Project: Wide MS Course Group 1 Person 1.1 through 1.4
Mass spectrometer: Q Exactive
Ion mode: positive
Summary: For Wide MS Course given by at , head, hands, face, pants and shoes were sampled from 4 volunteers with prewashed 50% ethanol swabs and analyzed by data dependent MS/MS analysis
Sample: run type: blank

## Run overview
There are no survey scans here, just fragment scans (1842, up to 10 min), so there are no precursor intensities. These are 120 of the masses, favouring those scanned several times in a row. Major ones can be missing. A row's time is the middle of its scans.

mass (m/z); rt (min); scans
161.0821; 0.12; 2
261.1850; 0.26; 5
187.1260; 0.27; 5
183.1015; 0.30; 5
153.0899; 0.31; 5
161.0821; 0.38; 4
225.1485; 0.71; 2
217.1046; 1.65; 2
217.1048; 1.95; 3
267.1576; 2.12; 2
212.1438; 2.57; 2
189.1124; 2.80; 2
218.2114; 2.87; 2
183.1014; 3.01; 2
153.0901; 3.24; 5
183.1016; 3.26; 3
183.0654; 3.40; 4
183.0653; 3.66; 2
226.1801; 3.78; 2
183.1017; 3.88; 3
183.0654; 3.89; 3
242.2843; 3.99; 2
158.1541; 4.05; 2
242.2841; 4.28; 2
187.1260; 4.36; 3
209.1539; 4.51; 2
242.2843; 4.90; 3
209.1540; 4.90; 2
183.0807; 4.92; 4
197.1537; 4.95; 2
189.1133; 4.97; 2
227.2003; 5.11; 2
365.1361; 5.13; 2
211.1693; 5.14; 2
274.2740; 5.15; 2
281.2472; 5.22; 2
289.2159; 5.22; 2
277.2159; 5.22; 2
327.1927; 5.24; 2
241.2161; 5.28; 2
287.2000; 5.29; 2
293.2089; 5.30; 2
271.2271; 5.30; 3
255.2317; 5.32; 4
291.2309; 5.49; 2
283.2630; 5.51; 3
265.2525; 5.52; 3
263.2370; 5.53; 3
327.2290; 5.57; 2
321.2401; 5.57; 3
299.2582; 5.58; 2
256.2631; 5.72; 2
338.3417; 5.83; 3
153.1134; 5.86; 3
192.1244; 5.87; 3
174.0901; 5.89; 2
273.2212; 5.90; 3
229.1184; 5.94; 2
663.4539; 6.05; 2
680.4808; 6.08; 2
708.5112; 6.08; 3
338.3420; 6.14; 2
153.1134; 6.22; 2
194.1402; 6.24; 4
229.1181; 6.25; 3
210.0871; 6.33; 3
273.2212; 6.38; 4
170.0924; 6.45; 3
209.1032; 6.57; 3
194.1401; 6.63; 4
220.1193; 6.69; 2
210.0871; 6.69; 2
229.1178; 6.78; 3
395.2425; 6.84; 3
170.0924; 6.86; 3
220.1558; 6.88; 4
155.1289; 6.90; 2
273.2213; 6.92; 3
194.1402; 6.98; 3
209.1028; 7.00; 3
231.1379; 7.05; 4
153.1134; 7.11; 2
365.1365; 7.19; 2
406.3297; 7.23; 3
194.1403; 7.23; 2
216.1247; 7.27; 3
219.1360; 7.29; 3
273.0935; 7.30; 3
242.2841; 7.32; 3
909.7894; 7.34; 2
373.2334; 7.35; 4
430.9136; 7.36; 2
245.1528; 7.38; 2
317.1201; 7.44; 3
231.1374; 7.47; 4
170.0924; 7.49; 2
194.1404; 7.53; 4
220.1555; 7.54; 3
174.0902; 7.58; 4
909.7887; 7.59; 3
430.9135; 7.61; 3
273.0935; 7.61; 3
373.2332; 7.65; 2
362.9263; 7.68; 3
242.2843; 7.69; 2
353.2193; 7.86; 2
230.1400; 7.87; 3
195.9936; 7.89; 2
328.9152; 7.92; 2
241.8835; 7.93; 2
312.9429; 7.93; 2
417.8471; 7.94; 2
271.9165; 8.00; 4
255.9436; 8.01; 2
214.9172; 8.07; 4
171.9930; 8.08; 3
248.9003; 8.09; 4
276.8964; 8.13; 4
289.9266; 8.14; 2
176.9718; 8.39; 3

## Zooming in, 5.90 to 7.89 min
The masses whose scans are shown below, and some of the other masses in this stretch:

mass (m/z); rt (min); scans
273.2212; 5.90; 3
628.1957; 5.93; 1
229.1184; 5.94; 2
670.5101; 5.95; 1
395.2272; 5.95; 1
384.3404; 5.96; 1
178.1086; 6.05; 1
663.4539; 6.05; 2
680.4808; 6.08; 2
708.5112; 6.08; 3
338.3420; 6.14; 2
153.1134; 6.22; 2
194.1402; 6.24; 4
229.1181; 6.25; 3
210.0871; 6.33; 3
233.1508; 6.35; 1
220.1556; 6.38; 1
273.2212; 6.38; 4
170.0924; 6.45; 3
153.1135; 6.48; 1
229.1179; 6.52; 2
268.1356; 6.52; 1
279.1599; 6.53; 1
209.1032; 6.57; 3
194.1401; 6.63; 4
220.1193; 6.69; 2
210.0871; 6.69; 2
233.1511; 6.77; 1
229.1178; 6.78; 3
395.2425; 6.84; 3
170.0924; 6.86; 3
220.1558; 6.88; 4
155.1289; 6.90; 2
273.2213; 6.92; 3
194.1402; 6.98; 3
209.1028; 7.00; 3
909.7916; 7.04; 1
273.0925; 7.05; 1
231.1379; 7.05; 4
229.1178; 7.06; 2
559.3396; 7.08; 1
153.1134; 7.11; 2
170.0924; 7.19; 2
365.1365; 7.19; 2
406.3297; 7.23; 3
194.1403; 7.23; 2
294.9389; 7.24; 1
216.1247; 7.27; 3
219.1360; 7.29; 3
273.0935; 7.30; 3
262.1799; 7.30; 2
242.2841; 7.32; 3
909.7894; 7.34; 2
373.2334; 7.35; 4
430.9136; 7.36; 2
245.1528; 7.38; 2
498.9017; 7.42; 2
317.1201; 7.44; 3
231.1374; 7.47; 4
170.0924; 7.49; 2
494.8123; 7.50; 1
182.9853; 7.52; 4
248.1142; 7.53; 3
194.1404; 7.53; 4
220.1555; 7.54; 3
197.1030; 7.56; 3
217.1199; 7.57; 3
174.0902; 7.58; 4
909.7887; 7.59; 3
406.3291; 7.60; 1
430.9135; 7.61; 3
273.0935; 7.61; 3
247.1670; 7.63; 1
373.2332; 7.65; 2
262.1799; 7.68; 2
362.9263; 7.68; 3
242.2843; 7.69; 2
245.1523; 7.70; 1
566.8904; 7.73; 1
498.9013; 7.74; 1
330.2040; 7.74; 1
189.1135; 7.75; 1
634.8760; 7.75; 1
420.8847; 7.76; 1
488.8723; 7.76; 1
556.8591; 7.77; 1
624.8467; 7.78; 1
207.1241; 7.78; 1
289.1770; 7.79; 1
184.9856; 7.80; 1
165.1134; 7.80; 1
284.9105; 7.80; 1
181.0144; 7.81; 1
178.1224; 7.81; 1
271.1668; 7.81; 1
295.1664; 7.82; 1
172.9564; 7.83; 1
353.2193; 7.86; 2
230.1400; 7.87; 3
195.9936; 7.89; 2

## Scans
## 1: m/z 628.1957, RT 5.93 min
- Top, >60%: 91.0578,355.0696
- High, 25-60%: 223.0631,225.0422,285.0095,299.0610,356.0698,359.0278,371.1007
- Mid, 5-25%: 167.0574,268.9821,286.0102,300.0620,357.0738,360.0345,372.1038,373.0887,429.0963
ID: Reads as siloxane background ion.

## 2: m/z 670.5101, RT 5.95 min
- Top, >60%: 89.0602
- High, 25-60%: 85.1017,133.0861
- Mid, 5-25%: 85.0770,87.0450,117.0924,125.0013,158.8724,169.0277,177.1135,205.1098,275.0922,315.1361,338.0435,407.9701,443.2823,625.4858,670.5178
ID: Ion formula probably C34H72NO11+.
Structure candidates, most likely first: CCCCCCCCCCCCCCCC(=O)OCCOCCOCCOCCOCCOCCOCCOCCOCCO as [M+NH4]+ 10%; CCCCCCCCCCCCCOCCOCCOCCOCCOCCOCCOCCOCCOCCC(=O)OCC as [M+NH4]+ 10%; CCCCCCCCCCCCCCCOCCOCCOCCOCCOCCOCCOCCOCCOCCC(=O)O as [M+NH4]+ 6%; CCCCCCCCCCCCOCCOCCOCCOCCOCCOCCOCCOCCOCCOCCOCCN as [M+H]+ 6%; none of these 68%
Peaks: 85.1017 C6H13+; 87.0450 C4H7O2+; 89.0602 C4H9O2+; 117.0924 C6H13O2+; 133.0861 C6H13O3+; 177.1135 C8H17O4+; 670.5178 C34H72NO11+ precursor

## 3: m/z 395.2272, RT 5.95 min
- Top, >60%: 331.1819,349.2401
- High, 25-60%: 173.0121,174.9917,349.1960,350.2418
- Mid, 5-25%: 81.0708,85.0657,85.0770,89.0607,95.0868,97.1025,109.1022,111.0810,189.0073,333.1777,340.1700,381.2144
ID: Low-mass fragments fit 111.0810 C7H11O+, 109.1022 C8H13+, 85.0770 C4H9N2+, 85.0657 C5H9O+, 81.0708 C6H9+. No confident formula. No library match.

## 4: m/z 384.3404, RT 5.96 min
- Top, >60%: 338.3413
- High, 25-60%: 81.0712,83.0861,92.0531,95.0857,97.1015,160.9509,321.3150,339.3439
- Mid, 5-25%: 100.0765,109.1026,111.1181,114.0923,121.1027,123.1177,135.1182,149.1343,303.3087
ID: Low-mass fragments fit 123.1177 C9H15+, 114.0923 C6H12NO+, 100.0765 C5H10NO+, 97.1015 C7H13+, 95.0857 C7H11+, 83.0861 C6H11+. No confident formula. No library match.

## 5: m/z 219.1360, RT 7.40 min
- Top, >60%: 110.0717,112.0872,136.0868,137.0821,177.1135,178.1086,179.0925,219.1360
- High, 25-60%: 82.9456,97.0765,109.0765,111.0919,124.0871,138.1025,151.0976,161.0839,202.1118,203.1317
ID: Ion formula probably C10H15N6+. This scan alone may not settle the call.
Peaks: 97.0765 C5H9N2+; 109.0765 C6H9N2+; 110.0717 C5H8N3+; 111.0919 C6H11N2+; 112.0872 C5H10N3+; 124.0871 C6H10N3+ (loss of C4H5N3); 136.0868 C7H10N3+ (loss of C3H5N3); 137.0821 C6H9N4+ (loss of C4H6N2); 138.1025 C7H12N3+ (loss of C3H3N3); 151.0976 C7H11N4+ (loss of C3H4N2); 178.1086 C8H12N5+ (loss of C2H3N); 219.1360 C10H15N6+ precursor

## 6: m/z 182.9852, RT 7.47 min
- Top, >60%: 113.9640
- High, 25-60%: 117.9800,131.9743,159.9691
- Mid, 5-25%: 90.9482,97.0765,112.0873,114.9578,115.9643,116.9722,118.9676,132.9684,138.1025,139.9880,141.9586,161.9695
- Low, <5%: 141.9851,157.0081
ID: Reads as inorganic or metal-containing ion.

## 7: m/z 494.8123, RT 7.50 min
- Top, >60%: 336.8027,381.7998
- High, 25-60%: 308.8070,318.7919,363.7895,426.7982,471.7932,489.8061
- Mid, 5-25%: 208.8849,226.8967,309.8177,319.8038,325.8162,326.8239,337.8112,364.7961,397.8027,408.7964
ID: Reads as inorganic or metal-containing ion.

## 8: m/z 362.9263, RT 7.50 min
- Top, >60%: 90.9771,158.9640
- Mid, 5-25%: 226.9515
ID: Reads as salt cluster ion.

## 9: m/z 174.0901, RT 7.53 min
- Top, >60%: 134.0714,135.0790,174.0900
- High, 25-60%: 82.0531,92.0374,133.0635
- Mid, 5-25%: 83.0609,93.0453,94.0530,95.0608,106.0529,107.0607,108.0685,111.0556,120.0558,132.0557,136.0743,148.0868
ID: Low-mass fragments fit 134.0714 C7H8N3+, 132.0557 C7H6N3+, 120.0558 C6H6N3+, 107.0607 C6H7N2+. No confident formula. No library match.

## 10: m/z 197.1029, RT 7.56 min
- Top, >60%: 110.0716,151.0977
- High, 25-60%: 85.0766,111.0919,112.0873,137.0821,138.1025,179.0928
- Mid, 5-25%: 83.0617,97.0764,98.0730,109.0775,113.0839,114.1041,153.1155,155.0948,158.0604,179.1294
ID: Ion C8H13N4O2+, likely [M+H]+ of C8H12N4O2; structure open.
Structure candidates for C8H12N4O2 [M+H]+, most likely first: 2-acetamido-3-(1H-imidazol-5-yl)propanamide, CC(=O)NC(Cc1cnc[nH]1)C(N)=O 9%; N-acetyl-2-amino-3-(1H-imidazol-5-yl)propanamide, CC(=O)NC(=O)C(N)Cc1cnc[nH]1 6%; CC(=N)NC(Cc1cnc[nH]1)C(=O)O (in silico) 3%; none of these 82%
Peaks: 83.0617 C4H7N2+; 85.0766 C4H9N2+; 97.0764 C5H9N2+; 109.0775 C6H9N2+ (loss of C2H4N2O2); 110.0716 C5H8N3+ (loss of C3H5NO2); 111.0919 C6H11N2+ (loss of C2H2N2O2); 112.0873 C5H10N3+ (loss of C3H3NO2); 114.1041 C5H12N3+ (loss of C3HNO2); 137.0821 C6H9N4+ (loss of C2H4O2); 138.1025 C7H12N3+ (loss of CHNO2); 151.0977 C7H11N4+ (loss of CH2O2); 179.0928 C8H11N4O+ (loss of H2O)

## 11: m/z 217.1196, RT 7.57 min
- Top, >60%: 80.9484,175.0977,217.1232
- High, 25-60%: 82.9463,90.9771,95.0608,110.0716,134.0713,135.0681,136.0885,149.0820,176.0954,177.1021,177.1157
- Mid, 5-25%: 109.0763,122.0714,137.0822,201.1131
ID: Low-mass fragments fit 134.0713 C7H8N3+, 122.0714 C6H8N3+, 110.0716 C5H8N3+, 109.0763 C6H9N2+, 95.0608 C5H7N2+. No confident formula. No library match.

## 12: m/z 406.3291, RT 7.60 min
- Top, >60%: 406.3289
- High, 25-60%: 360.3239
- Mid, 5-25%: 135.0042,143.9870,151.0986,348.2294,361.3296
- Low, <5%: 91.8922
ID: Ion formula probably C23H45NNaO3+. This scan alone may not settle the call.

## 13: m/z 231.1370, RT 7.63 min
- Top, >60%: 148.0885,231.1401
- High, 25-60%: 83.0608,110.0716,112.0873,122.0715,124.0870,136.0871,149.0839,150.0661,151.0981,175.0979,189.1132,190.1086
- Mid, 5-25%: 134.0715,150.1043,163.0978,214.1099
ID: Low-mass fragments fit 151.0981 C7H11N4+, 136.0871 C7H10N3+, 134.0715 C7H8N3+, 124.0870 C6H10N3+, 122.0715 C6H8N3+, 112.0873 C5H10N3+, 110.0716 C5H8N3+, 83.0608 C4H7N2+. No confident formula. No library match.

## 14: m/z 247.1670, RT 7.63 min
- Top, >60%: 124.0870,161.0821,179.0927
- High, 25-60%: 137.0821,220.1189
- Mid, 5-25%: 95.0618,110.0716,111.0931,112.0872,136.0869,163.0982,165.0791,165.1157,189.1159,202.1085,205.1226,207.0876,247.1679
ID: Ion formula probably C12H19N6+. This ion alone may not settle the call.
Peaks: 95.0618 C5H7N2+; 110.0716 C5H8N3+; 111.0931 C6H11N2+; 112.0872 C5H10N3+; 124.0870 C6H10N3+; 136.0869 C7H10N3+; 137.0821 C6H9N4+; 161.0821 C8H9N4+ (loss of C4H10N2); 163.0982 C8H11N4+ (loss of C4H8N2); 247.1679 C12H19N6+ precursor

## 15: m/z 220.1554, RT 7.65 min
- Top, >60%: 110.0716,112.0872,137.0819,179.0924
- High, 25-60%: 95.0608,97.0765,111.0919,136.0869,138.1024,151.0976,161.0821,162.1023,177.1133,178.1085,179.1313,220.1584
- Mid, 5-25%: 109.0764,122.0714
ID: Ion formula probably C11H18N5+.
Peaks: 95.0608 C5H7N2+; 97.0765 C5H9N2+; 109.0764 C6H9N2+; 110.0716 C5H8N3+; 111.0919 C6H11N2+; 112.0872 C5H10N3+; 122.0714 C6H8N3+ (loss of C5H10N2); 136.0869 C7H10N3+ (loss of C4H8N2); 137.0819 C6H9N4+ (loss of C5H9N); 138.1024 C7H12N3+ (loss of C4H6N2); 151.0976 C7H11N4+ (loss of C4H7N); 161.0821 C8H9N4+ (loss of C3H9N); 162.1023 C9H12N3+ (loss of C2H6N2); 220.1584 C11H18N5+ precursor

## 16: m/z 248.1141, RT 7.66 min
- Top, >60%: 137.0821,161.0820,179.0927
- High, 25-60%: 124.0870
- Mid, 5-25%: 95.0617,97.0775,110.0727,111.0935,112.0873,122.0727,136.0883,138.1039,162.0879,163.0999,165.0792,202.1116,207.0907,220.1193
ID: Ion formula probably C11H14N5O2+.
Peaks: 95.0617 C5H7N2+; 110.0727 C5H8N3+; 112.0873 C5H10N3+; 122.0727 C6H8N3+; 124.0870 C6H10N3+; 136.0883 C7H10N3+; 137.0821 C6H9N4+; 138.1039 C7H12N3+; 161.0820 C8H9N4+ (loss of C3H5NO2); 165.0792 C9H11NO2+•; 179.0927 C8H11N4O+ (loss of C3H3NO)

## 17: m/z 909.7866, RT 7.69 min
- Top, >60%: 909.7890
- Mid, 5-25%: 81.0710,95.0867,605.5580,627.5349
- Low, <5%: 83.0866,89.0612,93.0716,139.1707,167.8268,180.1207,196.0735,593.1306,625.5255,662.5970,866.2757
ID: A weak lead: HexCer 48:3;O2, C54H101NO8, [M+NH4]+.
Peaks: 81.0710 C6H9+; 83.0866 C6H11+; 95.0867 C7H11+; 196.0735 C10H12O4+•; 627.5349 C36H71N2O6+; 662.5970 C38H80NO7+; 909.7890 C54H105N2O8+ precursor

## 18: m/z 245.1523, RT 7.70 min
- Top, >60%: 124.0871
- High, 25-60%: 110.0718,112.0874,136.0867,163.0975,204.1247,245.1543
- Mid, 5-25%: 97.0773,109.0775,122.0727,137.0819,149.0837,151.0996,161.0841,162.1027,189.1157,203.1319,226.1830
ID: Low-mass fragments fit 163.0975 C7H15O4+, 162.1027 C9H12N3+, 124.0871 C6H10N3+, 112.0874 C5H10N3+, 110.0718 C5H8N3+. No confident formula. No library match.

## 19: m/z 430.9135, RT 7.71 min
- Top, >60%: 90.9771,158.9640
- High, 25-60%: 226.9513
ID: Reads as salt cluster ion.

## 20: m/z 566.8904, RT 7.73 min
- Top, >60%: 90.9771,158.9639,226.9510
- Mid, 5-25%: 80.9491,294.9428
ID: Reads as salt cluster ion.

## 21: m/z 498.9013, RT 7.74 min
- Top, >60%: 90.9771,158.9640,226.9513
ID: Reads as salt cluster ion.

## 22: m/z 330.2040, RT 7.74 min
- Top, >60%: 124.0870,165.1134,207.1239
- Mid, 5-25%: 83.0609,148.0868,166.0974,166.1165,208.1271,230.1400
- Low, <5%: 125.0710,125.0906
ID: Low-mass fragments fit 124.0870 C6H10N3+, 83.0609 C4H7N2+. No confident formula. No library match.

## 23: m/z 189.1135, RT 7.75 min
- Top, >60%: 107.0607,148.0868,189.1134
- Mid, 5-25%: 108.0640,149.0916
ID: Composition C10H13N4+; not identified further. This scan alone may not settle the call.
Peaks: 107.0607 C6H7N2+ (loss of C4H6N2); 148.0868 C8H10N3+ (loss of C2H3N); 189.1134 C10H13N4+ precursor

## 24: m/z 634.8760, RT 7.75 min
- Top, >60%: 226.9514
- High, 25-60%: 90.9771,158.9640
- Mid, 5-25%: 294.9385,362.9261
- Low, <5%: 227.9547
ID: Reads as salt cluster ion.

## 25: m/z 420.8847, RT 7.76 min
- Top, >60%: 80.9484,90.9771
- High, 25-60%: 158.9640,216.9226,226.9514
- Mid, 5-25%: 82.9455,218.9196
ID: Reads as inorganic or metal-containing ion.

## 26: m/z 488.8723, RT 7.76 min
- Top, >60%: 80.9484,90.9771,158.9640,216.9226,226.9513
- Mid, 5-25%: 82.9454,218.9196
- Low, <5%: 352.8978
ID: Reads as inorganic or metal-containing ion.

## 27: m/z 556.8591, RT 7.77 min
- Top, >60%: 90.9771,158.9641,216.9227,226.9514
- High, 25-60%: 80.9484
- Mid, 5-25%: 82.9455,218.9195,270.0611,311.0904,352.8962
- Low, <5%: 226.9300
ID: Reads as inorganic or metal-containing ion.

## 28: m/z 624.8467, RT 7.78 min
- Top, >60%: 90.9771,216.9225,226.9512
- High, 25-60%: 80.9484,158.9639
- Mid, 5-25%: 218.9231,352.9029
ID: Reads as inorganic or metal-containing ion.

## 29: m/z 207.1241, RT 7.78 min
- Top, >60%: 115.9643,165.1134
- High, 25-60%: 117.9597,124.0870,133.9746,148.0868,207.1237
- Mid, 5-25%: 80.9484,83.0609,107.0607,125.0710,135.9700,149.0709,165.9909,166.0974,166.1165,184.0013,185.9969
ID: Composition C10H15N4O+; not identified further. This scan alone may not settle the call.

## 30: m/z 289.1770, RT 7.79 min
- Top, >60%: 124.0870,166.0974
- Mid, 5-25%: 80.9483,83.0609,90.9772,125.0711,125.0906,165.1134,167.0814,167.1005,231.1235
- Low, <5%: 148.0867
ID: Ion formula probably C14H21N6O+. This ion alone may not settle the call.
Peaks: 83.0609 C4H7N2+; 124.0870 C6H10N3+; 125.0711 C6H9N2O+; 148.0867 C8H10N3+; 165.1134 C8H13N4+; 166.0974 C8H12N3O+

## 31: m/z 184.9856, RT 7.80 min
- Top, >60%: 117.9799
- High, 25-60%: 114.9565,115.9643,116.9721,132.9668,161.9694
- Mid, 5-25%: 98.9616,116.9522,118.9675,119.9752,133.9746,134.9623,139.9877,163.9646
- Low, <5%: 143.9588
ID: Reads as inorganic or metal-containing ion.

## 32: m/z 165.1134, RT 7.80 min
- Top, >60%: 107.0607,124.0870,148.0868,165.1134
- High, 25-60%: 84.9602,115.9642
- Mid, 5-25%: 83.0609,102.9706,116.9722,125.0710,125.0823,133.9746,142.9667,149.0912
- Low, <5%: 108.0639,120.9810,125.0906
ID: Ion formula probably C8H13N4+.
Peaks: 83.0609 C4H7N2+ (loss of C4H6N2); 107.0607 C6H7N2+ (loss of C2H6N2); 124.0870 C6H10N3+ (loss of C2H3N); 125.0823 C5H9N4+ (loss of C3H4); 148.0868 C8H10N3+ (loss of NH3); 165.1134 C8H13N4+ precursor

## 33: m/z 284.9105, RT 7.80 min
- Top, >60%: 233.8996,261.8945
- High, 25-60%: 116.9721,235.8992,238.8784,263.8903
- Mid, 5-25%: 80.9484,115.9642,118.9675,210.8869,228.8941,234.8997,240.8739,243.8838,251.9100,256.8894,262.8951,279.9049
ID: Reads as inorganic or metal-containing ion.

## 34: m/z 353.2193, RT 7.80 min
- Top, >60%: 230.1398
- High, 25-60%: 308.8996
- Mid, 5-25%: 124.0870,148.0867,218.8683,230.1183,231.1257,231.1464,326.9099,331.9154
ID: Probably not a sample metabolite as such: magnesium adduct ion, MgC13H35N3O4S+.

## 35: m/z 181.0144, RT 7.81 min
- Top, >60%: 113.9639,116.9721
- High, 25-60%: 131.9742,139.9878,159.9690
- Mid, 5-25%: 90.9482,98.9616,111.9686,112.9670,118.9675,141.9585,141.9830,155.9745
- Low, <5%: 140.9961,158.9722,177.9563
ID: Reads as inorganic or metal-containing ion.

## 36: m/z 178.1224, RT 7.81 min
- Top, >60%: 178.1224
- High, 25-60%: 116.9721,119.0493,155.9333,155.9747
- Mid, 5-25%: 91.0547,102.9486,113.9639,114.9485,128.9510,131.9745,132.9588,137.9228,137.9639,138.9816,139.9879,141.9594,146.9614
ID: Ion formula probably C11H16NO+. Much of the strong signal is not assigned to this ion.

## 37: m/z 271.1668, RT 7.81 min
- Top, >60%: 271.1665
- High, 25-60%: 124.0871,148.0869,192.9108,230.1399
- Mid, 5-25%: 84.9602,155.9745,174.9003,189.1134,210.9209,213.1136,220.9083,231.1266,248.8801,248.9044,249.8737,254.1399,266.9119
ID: Composition C14H19N6+; not identified further. This ion alone may not settle the call.

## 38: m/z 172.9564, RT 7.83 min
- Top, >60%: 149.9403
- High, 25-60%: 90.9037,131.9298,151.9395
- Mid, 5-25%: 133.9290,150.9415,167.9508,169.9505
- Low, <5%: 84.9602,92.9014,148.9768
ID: Reads as inorganic or metal-containing ion.

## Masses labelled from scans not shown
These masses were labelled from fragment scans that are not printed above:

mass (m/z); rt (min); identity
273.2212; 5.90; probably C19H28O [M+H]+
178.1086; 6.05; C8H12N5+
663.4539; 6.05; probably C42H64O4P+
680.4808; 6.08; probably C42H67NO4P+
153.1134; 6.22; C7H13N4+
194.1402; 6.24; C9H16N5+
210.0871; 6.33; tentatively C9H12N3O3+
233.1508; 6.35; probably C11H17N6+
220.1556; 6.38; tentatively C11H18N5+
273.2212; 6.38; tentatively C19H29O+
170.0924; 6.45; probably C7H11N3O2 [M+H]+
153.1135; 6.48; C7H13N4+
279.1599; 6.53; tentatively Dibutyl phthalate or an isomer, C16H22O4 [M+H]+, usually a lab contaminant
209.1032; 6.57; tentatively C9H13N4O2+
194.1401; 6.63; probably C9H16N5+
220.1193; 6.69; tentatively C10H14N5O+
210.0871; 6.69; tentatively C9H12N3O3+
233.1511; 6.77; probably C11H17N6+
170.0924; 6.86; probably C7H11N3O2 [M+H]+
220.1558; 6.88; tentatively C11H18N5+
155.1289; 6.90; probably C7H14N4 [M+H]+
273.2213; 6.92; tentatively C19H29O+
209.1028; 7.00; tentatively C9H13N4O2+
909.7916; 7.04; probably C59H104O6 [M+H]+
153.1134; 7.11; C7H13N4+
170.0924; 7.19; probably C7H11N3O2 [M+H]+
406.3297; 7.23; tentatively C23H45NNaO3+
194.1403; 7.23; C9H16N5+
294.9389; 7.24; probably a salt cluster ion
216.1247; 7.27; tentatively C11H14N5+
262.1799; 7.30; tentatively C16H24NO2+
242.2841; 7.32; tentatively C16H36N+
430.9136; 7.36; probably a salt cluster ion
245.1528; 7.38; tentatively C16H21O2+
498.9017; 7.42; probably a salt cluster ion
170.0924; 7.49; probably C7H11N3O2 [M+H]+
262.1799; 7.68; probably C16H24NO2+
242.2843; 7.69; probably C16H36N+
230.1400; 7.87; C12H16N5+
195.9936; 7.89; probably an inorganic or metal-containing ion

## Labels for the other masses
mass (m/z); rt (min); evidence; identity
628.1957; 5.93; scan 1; probably a siloxane background ion
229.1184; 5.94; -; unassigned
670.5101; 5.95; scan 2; tentatively C34H72NO11+
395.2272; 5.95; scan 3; unassigned
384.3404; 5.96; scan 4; unassigned
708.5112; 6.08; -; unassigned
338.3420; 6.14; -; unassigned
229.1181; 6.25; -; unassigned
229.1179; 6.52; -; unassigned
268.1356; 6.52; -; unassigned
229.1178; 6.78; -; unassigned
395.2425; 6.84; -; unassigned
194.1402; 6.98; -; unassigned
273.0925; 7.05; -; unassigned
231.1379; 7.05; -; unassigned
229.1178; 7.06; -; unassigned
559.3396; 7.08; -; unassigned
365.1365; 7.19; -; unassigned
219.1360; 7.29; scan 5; tentatively C10H15N6+
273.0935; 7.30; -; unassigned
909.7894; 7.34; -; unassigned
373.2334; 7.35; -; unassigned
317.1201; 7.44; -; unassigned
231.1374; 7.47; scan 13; unassigned
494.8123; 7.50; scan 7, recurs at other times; probably an inorganic or metal-containing ion (perhaps background, or a peak's tail)
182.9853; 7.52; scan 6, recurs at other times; probably an inorganic or metal-containing ion (perhaps background, or a peak's tail)
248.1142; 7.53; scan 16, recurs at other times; tentatively C11H14N5O2+ (perhaps background, or a peak's tail)
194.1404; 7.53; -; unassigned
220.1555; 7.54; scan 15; tentatively C11H18N5+
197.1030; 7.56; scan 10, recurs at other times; probably C8H12N4O2 [M+H]+ (perhaps background, or a peak's tail)
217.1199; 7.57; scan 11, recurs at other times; unassigned (perhaps background, or a peak's tail)
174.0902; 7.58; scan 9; unassigned
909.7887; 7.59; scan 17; tentatively HexCer 48:3;O2, C54H101NO8 [M+NH4]+
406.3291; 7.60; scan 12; tentatively C23H45NNaO3+
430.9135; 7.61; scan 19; probably a salt cluster ion
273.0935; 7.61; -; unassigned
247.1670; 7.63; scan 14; tentatively C12H19N6+
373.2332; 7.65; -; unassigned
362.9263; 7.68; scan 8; probably a salt cluster ion
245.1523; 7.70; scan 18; unassigned
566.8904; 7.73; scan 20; probably a salt cluster ion
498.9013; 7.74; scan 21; probably a salt cluster ion
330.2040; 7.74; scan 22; unassigned
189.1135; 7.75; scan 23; probably C10H13N4+
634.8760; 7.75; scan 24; probably a salt cluster ion
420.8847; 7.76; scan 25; probably an inorganic or metal-containing ion
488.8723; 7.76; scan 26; probably an inorganic or metal-containing ion
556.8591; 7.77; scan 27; probably an inorganic or metal-containing ion
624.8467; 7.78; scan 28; probably an inorganic or metal-containing ion
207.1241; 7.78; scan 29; probably C10H15N4O+
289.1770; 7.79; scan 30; tentatively C14H21N6O+
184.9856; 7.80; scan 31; probably an inorganic or metal-containing ion
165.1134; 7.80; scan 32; tentatively C8H13N4+
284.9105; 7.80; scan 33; probably an inorganic or metal-containing ion
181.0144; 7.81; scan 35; probably an inorganic or metal-containing ion
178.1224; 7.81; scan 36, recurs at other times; tentatively C11H16NO+ (the spectrum may be mixed) (perhaps background, or a peak's tail)
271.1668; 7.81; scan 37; probably C14H19N6+
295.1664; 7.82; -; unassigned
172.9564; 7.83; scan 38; probably an inorganic or metal-containing ion
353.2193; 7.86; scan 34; probably a magnesium adduct ion